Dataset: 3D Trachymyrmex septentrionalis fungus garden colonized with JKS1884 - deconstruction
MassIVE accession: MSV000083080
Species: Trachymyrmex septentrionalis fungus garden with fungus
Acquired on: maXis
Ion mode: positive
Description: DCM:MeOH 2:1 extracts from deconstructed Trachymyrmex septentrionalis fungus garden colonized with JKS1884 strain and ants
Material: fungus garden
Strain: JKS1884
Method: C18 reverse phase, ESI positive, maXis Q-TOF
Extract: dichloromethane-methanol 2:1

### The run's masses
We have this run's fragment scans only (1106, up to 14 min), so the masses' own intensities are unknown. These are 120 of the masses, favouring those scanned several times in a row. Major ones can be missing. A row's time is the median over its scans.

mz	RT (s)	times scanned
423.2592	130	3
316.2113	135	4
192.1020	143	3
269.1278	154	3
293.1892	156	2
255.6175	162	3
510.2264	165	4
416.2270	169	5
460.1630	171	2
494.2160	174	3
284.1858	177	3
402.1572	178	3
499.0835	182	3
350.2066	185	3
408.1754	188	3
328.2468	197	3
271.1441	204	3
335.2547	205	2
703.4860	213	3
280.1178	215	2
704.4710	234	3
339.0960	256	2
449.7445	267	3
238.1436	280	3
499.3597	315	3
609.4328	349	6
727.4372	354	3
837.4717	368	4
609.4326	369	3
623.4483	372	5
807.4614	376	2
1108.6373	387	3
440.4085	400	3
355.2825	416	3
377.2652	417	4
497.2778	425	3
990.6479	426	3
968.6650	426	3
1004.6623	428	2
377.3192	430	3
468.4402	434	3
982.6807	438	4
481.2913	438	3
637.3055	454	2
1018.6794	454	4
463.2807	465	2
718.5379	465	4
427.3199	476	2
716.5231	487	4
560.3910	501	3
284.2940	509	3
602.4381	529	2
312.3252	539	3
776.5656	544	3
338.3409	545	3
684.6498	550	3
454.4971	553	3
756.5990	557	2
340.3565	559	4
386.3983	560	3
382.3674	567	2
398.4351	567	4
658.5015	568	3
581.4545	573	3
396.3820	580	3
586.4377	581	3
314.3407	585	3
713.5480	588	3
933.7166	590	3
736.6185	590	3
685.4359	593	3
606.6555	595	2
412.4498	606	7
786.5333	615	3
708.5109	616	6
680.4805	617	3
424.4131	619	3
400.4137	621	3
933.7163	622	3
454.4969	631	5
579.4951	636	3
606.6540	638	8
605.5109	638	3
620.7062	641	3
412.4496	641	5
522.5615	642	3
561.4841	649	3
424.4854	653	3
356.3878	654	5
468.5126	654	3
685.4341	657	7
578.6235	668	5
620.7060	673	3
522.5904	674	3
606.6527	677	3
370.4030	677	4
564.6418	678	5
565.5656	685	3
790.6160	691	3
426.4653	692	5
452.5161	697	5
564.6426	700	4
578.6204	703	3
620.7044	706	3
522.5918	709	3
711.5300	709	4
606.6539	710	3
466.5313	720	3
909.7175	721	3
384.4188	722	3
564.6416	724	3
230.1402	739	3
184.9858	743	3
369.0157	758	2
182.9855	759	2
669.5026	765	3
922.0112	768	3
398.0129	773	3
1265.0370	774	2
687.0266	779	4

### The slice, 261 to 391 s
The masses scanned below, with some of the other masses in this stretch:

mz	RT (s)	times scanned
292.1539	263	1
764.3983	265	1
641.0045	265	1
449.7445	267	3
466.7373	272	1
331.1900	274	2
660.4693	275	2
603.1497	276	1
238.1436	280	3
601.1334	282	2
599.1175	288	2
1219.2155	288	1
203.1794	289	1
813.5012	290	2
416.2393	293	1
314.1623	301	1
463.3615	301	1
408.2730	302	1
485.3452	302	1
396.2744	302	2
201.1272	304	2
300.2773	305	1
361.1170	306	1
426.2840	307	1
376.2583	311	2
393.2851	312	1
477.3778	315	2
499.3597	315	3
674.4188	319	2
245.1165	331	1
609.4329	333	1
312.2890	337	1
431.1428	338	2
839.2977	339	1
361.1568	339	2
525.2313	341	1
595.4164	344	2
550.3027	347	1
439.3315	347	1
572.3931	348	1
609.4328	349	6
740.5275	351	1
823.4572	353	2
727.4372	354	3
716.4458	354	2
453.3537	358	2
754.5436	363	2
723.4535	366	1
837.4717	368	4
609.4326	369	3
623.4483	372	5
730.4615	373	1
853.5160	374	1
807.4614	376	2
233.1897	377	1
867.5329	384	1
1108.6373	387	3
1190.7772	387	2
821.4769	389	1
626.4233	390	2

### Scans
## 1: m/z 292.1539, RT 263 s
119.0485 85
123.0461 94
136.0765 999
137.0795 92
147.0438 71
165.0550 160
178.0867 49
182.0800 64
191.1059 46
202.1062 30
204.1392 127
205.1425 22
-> Likely formula C16H21NO4 ([M+H]+, ion C16H22NO4+). Confidence 0.99. Likely class: Carboxylic acids and derivatives.
Chance of each structure for C16H21NO4 [M+H]+: Tyrosine, N-acetyl-O-(3-methyl-2-butenyl)-, CC(=O)NC(Cc1ccc(OCC=C(C)C)cc1)C(=O)O (45%) | CCCCC=CC(=O)NC(Cc1ccc(O)cc1)C(=O)O (in silico) (5%) | not listed (50%)
Peaks: 204.1392: C13H18NO+ | 191.1059: C12H15O2+ | 178.0867: C10H12NO2+ | 165.0550: C9H9O3+ | 147.0438: C9H7O2+ | 136.0765: C8H10NO+ | 119.0485: C8H7O+

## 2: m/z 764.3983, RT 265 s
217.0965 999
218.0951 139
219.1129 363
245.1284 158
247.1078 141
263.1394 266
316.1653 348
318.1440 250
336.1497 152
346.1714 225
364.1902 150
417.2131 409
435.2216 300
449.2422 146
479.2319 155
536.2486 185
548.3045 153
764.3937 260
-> Likely formula C39H53N7O9 ([M+H]+, ion C39H54N7O9+). Confidence 0.87.
Chance of each structure for C39H53N7O9 [M+H]+: Talaromin A, CCC(C)C1NC(=O)C(C)NC(=O)C(C(C)O)NC(=O)C(Cc2ccc(O)cc2)NC(=O)C(C(C)C)NC(=O)c2ccccc2NC(=O)C2CCCN2C1=O (14%) | not listed (86%)
Peaks: 764.3937: precursor | 435.2216: C16H31N6O8+ | 346.1714: C13H24N5O6+ | 316.1653: C17H22N3O3+ | 263.1394: C14H19N2O3+ | 247.1078: C13H15N2O3+ | 245.1284: C14H17N2O2+ | 219.1129: C12H15N2O2+ | 218.0951: C13H14O3+•

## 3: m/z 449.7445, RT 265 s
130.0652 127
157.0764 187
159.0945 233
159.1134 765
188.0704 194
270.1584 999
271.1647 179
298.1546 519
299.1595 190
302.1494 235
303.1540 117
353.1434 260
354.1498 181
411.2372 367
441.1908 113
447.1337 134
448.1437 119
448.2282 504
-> Fragments with one fitting formula: 157.0764 C10H9N2+, 130.0652 C9H8N+.

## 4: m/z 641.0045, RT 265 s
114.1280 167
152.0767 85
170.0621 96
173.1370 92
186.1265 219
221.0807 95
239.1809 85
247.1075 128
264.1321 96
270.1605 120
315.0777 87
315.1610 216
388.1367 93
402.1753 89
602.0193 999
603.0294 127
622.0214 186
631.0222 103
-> Fragments with one fitting formula: 114.1280 C7H16N+.

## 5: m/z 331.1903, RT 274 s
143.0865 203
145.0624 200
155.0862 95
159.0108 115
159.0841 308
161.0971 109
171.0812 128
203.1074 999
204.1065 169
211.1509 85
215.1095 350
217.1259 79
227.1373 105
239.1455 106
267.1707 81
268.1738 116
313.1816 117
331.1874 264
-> Likely formula C20H26O4 ([M+H]+, ion C20H27O4+). Confidence 0.82. Likely class: Prenol lipids.
Peaks: 331.1874: precursor | 313.1816: C20H25O3+ | 203.1074: C13H15O2+ | 171.0812: C12H11O+ | 161.0971: C11H13O+ | 155.0862: C12H11+ | 143.0865: C11H11+

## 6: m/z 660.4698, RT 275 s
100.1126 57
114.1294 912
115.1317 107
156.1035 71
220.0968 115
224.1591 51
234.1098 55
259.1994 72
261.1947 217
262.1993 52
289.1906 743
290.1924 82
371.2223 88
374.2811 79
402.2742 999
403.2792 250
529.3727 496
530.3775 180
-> Best ion formula, uncertain: C36H62N5O6+. Confidence 0.58.
Peaks: 402.2742: C23H36N3O3+ | 374.2811: C22H36N3O2+ | 371.2223: C23H31O4+ | 289.1906: C17H25N2O2+ | 234.1098: C8H16N3O5+ | 220.0968: C12H14NO3+ | 100.1126: C6H14N+

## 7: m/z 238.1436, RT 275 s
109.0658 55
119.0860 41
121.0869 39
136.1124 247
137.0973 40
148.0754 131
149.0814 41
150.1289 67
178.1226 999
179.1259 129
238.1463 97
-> Likely formula C13H19NO3 ([M+H]+, ion C13H20NO3+). Confidence 0.85.
Peaks: 238.1463: precursor | 178.1226: C11H16NO+ | 150.1289: C10H16N+ | 148.0754: C9H10NO+ | 136.1124: C9H14N+ | 119.0860: C9H11+ | 109.0658: C7H9O+

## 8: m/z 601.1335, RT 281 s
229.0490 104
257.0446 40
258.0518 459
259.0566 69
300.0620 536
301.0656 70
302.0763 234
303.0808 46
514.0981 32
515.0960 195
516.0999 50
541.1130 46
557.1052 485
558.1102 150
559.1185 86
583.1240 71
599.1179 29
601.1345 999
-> [M+H]+ of C32H24O12, probably CC(=O)Cc1cc(=O)c2c(O)c3c(O)cc(O)c(-c4c(O)cc(O)c5c(O)c6c(=O)cc(CC(C)O)oc6cc45)c3cc2o1. Confidence 0.71.
Chance of each structure for C32H24O12 [M+H]+: CC(=O)Cc1cc(=O)c2c(O)c3c(O)cc(O)c(-c4c(O)cc(O)c5c(O)c6c(=O)cc(CC(C)O)oc6cc45)c3cc2o1 (71%) | not listed (29%)
Peaks: 601.1345: precursor | 583.1240: C32H23O11+ | 541.1130: C30H21O10+ | 515.0960: C28H19O10+ | 300.0620: C16H12O6+• | 258.0518: C14H10O5+• | 257.0446: C14H9O5+ | 229.0490: C13H9O4+

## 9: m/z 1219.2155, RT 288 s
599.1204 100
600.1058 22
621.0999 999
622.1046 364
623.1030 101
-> Best ion formula, uncertain: C64H44NaO24+. This ion alone may not settle the call. Much of the strong signal is not assigned to this ion.

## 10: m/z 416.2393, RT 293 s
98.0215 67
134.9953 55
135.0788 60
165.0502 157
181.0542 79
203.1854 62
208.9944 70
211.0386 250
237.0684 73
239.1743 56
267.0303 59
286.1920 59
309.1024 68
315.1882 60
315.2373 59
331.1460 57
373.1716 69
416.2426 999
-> Ion formula C22H35NNaO5+; adduct and structure open. This ion alone may not settle the call.

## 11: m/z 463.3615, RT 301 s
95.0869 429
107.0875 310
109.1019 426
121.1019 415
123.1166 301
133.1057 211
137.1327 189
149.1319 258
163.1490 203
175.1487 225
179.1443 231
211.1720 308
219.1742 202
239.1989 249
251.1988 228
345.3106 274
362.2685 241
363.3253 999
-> Best ion formula, uncertain: C28H48NO4+. What was isolated is the M+1 isotope of that ion. Confidence 0.57.

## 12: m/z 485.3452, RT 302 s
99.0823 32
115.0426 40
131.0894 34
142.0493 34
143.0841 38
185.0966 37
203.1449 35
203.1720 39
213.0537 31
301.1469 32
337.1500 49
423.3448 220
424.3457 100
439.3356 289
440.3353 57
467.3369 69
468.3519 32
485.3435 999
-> Mass differences fit H2O to 467.3369. Fragments with one fitting formula: 142.0493 C6H8NO3+.

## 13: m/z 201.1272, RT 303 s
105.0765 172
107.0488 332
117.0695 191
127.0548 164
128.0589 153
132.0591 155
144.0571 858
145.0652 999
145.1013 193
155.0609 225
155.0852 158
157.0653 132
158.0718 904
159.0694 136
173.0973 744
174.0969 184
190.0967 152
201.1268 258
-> Ion formula C14H17O+; adduct and structure open. This scan alone may not settle the call. Confidence 0.92.
Peaks: 201.1268: precursor | 173.0973: C12H13O+ | 157.0653: C11H9O+ | 155.0852: C12H11+ | 145.1013: C11H13+ | 145.0652: C10H9O+ | 144.0571: C10H8O+• | 127.0548: C10H7+ | 117.0695: C9H9+ | 107.0488: C7H7O+

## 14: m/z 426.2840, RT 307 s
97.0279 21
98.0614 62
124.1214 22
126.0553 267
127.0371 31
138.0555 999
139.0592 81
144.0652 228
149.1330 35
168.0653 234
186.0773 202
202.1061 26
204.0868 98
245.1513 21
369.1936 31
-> Ion formula C23H40NO6+; adduct and structure open. Confidence 0.99.
Peaks: 204.0868: C8H14NO5+ | 186.0773: C8H12NO4+ | 168.0653: C8H10NO3+ | 144.0652: C6H10NO3+ | 138.0555: C7H8NO2+ | 126.0553: C6H8NO2+

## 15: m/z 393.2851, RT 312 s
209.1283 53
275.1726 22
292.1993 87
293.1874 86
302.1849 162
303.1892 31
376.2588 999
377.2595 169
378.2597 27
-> [M+NH4]+ of C21H33N3O3; best candidate, uncertain: CC(C)(C)C(=O)Nc1cc(NC(=O)C(C)(C)C)cc(NC(=O)C(C)(C)C)c1. Confidence 0.67.
Chance of each structure for C21H33N3O3 [M+NH4]+: CC(C)(C)C(=O)Nc1cc(NC(=O)C(C)(C)C)cc(NC(=O)C(C)(C)C)c1 (67%) | N-[3,5-bis(2-methylbutanoylamino)phenyl]-2-methylbutanamide, CCC(C)C(=O)Nc1cc(NC(=O)C(C)CC)cc(NC(=O)C(C)CC)c1 (5%) | not listed (28%)
Peaks: 376.2588: C21H34N3O3+ | 293.1874: C16H25N2O3+ | 209.1283: C11H17N2O2+

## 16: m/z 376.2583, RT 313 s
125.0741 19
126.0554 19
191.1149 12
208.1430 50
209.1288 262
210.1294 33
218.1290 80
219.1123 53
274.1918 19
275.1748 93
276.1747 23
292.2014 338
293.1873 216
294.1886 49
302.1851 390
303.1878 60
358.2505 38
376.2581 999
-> Appears at about the same time as scan 15, and the two masses fit one molecule, C21H33N3O3, as [M+NH4]+ there and [M+H]+ here. The ion is then C21H34N3O3+.
Peaks: 376.2581: precursor | 358.2505: C21H32N3O2+ | 302.1851: C17H24N3O2+ | 293.1873: C16H25N2O3+ | 292.2014: C16H26N3O2+ | 276.1747: C20H22N+ | 275.1748: C16H23N2O2+ | 274.1918: C16H24N3O+ | 219.1123: C12H15N2O2+ | 218.1290: C12H16N3O+ | 209.1288: C11H17N2O2+ | 126.0554: C6H8NO2+

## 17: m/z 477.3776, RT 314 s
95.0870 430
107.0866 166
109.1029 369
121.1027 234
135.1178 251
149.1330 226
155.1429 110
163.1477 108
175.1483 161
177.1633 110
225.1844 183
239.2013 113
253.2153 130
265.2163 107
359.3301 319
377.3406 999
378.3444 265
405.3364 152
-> Likely formula C26H52O7 ([M+H]+, ion C26H53O7+). This ion alone may not settle the call. Confidence 0.76.
Peaks: 405.3364: C26H45O3+ | 377.3406: C25H45O2+ | 359.3301: C25H43O+ | 253.2153: C16H29O2+ | 239.2013: C15H27O2+ | 225.1844: C14H25O2+ | 177.1633: C13H21+ | 175.1483: C13H19+ | 163.1477: C12H19+ | 155.1429: C10H19O+ | 149.1330: C11H17+ | 135.1178: C10H15+ | 107.0866: C8H11+

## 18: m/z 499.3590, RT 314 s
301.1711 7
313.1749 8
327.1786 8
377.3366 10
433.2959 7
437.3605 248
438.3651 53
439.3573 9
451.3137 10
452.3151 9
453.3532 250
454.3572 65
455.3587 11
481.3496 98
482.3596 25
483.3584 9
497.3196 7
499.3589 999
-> Comes out with scan 17, and the two masses fit one molecule, C26H52O7, as [M+H]+ there and [M+Na]+ here. From this scan alone: Mass differences fit H2O to 481.3496, CH2O2 to 453.3532.

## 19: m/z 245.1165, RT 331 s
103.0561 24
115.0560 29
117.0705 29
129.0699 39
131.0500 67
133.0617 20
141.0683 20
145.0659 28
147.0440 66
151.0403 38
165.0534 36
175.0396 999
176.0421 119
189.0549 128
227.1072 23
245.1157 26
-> Ion formula C15H17O3+; adduct and structure open. Confidence 1.00. Likely class: Coumarins and derivatives.
Peaks: 245.1157: precursor | 189.0549: C11H9O3+ | 175.0396: C10H7O3+ | 147.0440: C9H7O2+ | 131.0500: C9H7O+

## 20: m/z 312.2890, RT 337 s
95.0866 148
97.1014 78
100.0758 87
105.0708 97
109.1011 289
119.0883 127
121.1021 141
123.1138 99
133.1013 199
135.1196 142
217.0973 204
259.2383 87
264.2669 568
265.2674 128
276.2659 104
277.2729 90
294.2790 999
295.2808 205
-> Ion formula C19H38NO2+; adduct and structure open. Confidence 1.00.
Peaks: 294.2790: C19H36NO+ | 133.1013: C10H13+ | 121.1021: C9H13+ | 109.1011: C8H13+ | 105.0708: C8H9+ | 100.0758: C5H10NO+ | 97.1014: C7H13+ | 95.0866: C7H11+

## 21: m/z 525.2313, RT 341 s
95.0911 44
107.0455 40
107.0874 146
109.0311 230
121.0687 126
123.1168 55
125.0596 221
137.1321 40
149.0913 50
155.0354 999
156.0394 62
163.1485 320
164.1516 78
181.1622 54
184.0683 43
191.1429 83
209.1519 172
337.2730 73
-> Fragments with one fitting formula: 163.1485 C12H19+, 123.1168 C9H15+.

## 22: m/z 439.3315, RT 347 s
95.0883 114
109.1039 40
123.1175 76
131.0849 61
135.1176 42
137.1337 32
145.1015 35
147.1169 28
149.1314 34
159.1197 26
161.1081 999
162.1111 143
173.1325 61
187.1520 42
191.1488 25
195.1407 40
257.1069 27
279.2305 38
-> Fragments with one fitting formula: 173.1325 C13H17+, 131.0849 C10H11+, 123.1175 C9H15+. Ranked ion formulas (unconfirmed): C28H43N2O2+, score 0.31.

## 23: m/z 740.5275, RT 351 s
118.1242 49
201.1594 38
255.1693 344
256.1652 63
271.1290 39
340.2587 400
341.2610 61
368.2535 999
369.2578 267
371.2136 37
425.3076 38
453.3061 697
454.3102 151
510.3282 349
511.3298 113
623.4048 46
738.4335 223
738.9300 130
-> Likely formula C37H69N7O8 ([M+H]+, ion C37H70N7O8+). Confidence 0.91. Likely class: Polypeptides.
Peaks: 623.4048: C32H55N4O8+ | 256.1652: C12H22N3O3+ | 255.1693: C11H21N5O2+•

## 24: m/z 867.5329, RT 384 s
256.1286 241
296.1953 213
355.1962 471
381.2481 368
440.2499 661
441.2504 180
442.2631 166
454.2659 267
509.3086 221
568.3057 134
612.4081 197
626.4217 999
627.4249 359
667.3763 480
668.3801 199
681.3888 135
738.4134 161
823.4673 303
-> Best ion formula, uncertain: C45H81NaO12P+. This ion alone may not settle the call. Confidence 0.60.
Peaks: 738.4134: C37H64NaO11P+• | 509.3086: C26H46NaO8+ | 381.2481: C18H37O8+ | 355.1962: C15H31O9+

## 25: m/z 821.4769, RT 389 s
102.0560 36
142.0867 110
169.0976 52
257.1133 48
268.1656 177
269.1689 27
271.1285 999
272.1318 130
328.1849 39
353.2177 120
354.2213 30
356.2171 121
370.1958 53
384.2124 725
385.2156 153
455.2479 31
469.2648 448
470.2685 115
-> Fragments with one fitting formula: 169.0976 C8H13N2O2+, 142.0867 C7H12NO2+.

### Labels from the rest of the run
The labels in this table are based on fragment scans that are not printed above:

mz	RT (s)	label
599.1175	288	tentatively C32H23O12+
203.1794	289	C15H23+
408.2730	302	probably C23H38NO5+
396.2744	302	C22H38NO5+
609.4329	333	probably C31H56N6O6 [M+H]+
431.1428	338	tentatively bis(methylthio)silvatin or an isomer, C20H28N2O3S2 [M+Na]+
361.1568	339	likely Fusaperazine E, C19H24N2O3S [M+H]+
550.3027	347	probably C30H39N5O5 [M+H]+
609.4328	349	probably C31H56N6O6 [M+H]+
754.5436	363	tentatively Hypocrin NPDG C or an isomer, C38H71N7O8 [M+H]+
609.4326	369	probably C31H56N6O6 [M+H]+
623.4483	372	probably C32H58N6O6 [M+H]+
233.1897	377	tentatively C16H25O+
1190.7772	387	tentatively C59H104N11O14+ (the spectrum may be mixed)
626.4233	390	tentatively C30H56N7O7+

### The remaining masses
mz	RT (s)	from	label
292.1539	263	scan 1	probably C16H21NO4 [M+H]+
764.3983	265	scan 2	probably C39H53N7O9 [M+H]+
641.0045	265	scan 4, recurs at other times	no label (perhaps background, or a peak's tail)
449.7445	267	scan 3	no label
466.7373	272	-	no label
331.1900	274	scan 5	probably C20H26O4 [M+H]+
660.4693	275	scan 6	tentatively C36H62N5O6+
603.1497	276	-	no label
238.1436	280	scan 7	probably C13H19NO3 [M+H]+
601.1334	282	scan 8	likely CC(=O)Cc1cc(=O)c2c(O)c3c(O)cc(O)c(-c4c(O)cc(O)c5c(O)c6c(=O)cc(CC(C)O)oc6cc45)c3cc2o1, C32H24O12 [M+H]+
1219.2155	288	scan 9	tentatively C64H44NaO24+ (the spectrum may be mixed)
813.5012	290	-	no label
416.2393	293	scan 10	probably C22H35NNaO5+
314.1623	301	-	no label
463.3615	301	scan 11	perhaps an isotope peak of C28H48NO4+
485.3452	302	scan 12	no label
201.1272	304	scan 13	probably C14H17O+
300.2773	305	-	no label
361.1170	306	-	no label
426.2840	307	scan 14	C23H40NO6+
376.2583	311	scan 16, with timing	probably [M+H]+ of the molecule that gives 393.2851 (C21H33N3O3), usually a lab contaminant
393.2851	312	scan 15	tentatively CC(C)(C)C(=O)Nc1cc(NC(=O)C(C)(C)C)cc(NC(=O)C(C)(C)C)c1, C21H33N3O3 [M+NH4]+, usually a lab contaminant
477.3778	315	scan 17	probably C26H52O7 [M+H]+
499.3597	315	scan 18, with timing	probably [M+Na]+ of the molecule that gives 477.3778 (C26H52O7)
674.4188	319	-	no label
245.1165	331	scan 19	C15H17O3+
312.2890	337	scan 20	C19H38NO2+
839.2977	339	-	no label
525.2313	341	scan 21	no label
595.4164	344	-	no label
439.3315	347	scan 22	no label
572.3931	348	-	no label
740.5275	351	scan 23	probably C37H69N7O8 [M+H]+
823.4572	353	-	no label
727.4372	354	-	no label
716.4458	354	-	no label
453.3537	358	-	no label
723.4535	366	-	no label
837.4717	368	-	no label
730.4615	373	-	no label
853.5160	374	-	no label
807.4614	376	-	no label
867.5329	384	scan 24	tentatively C45H81NaO12P+
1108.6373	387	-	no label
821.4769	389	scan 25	no label

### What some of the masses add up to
- At 312 s, 2 masses probably come from one molecule, tentatively CC(C)(C)C(=O)Nc1cc(NC(=O)C(C)(C)C)cc(NC(=O)C(C)(C)C)c1 (C21H33N3O3), usually a lab contaminant: 393.2851 [M+NH4]+ and 376.2583 [M+H]+.
- At 315 s, 2 masses probably come from one molecule, C26H52O7: 477.3778 [M+H]+ and 499.3597 [M+Na]+.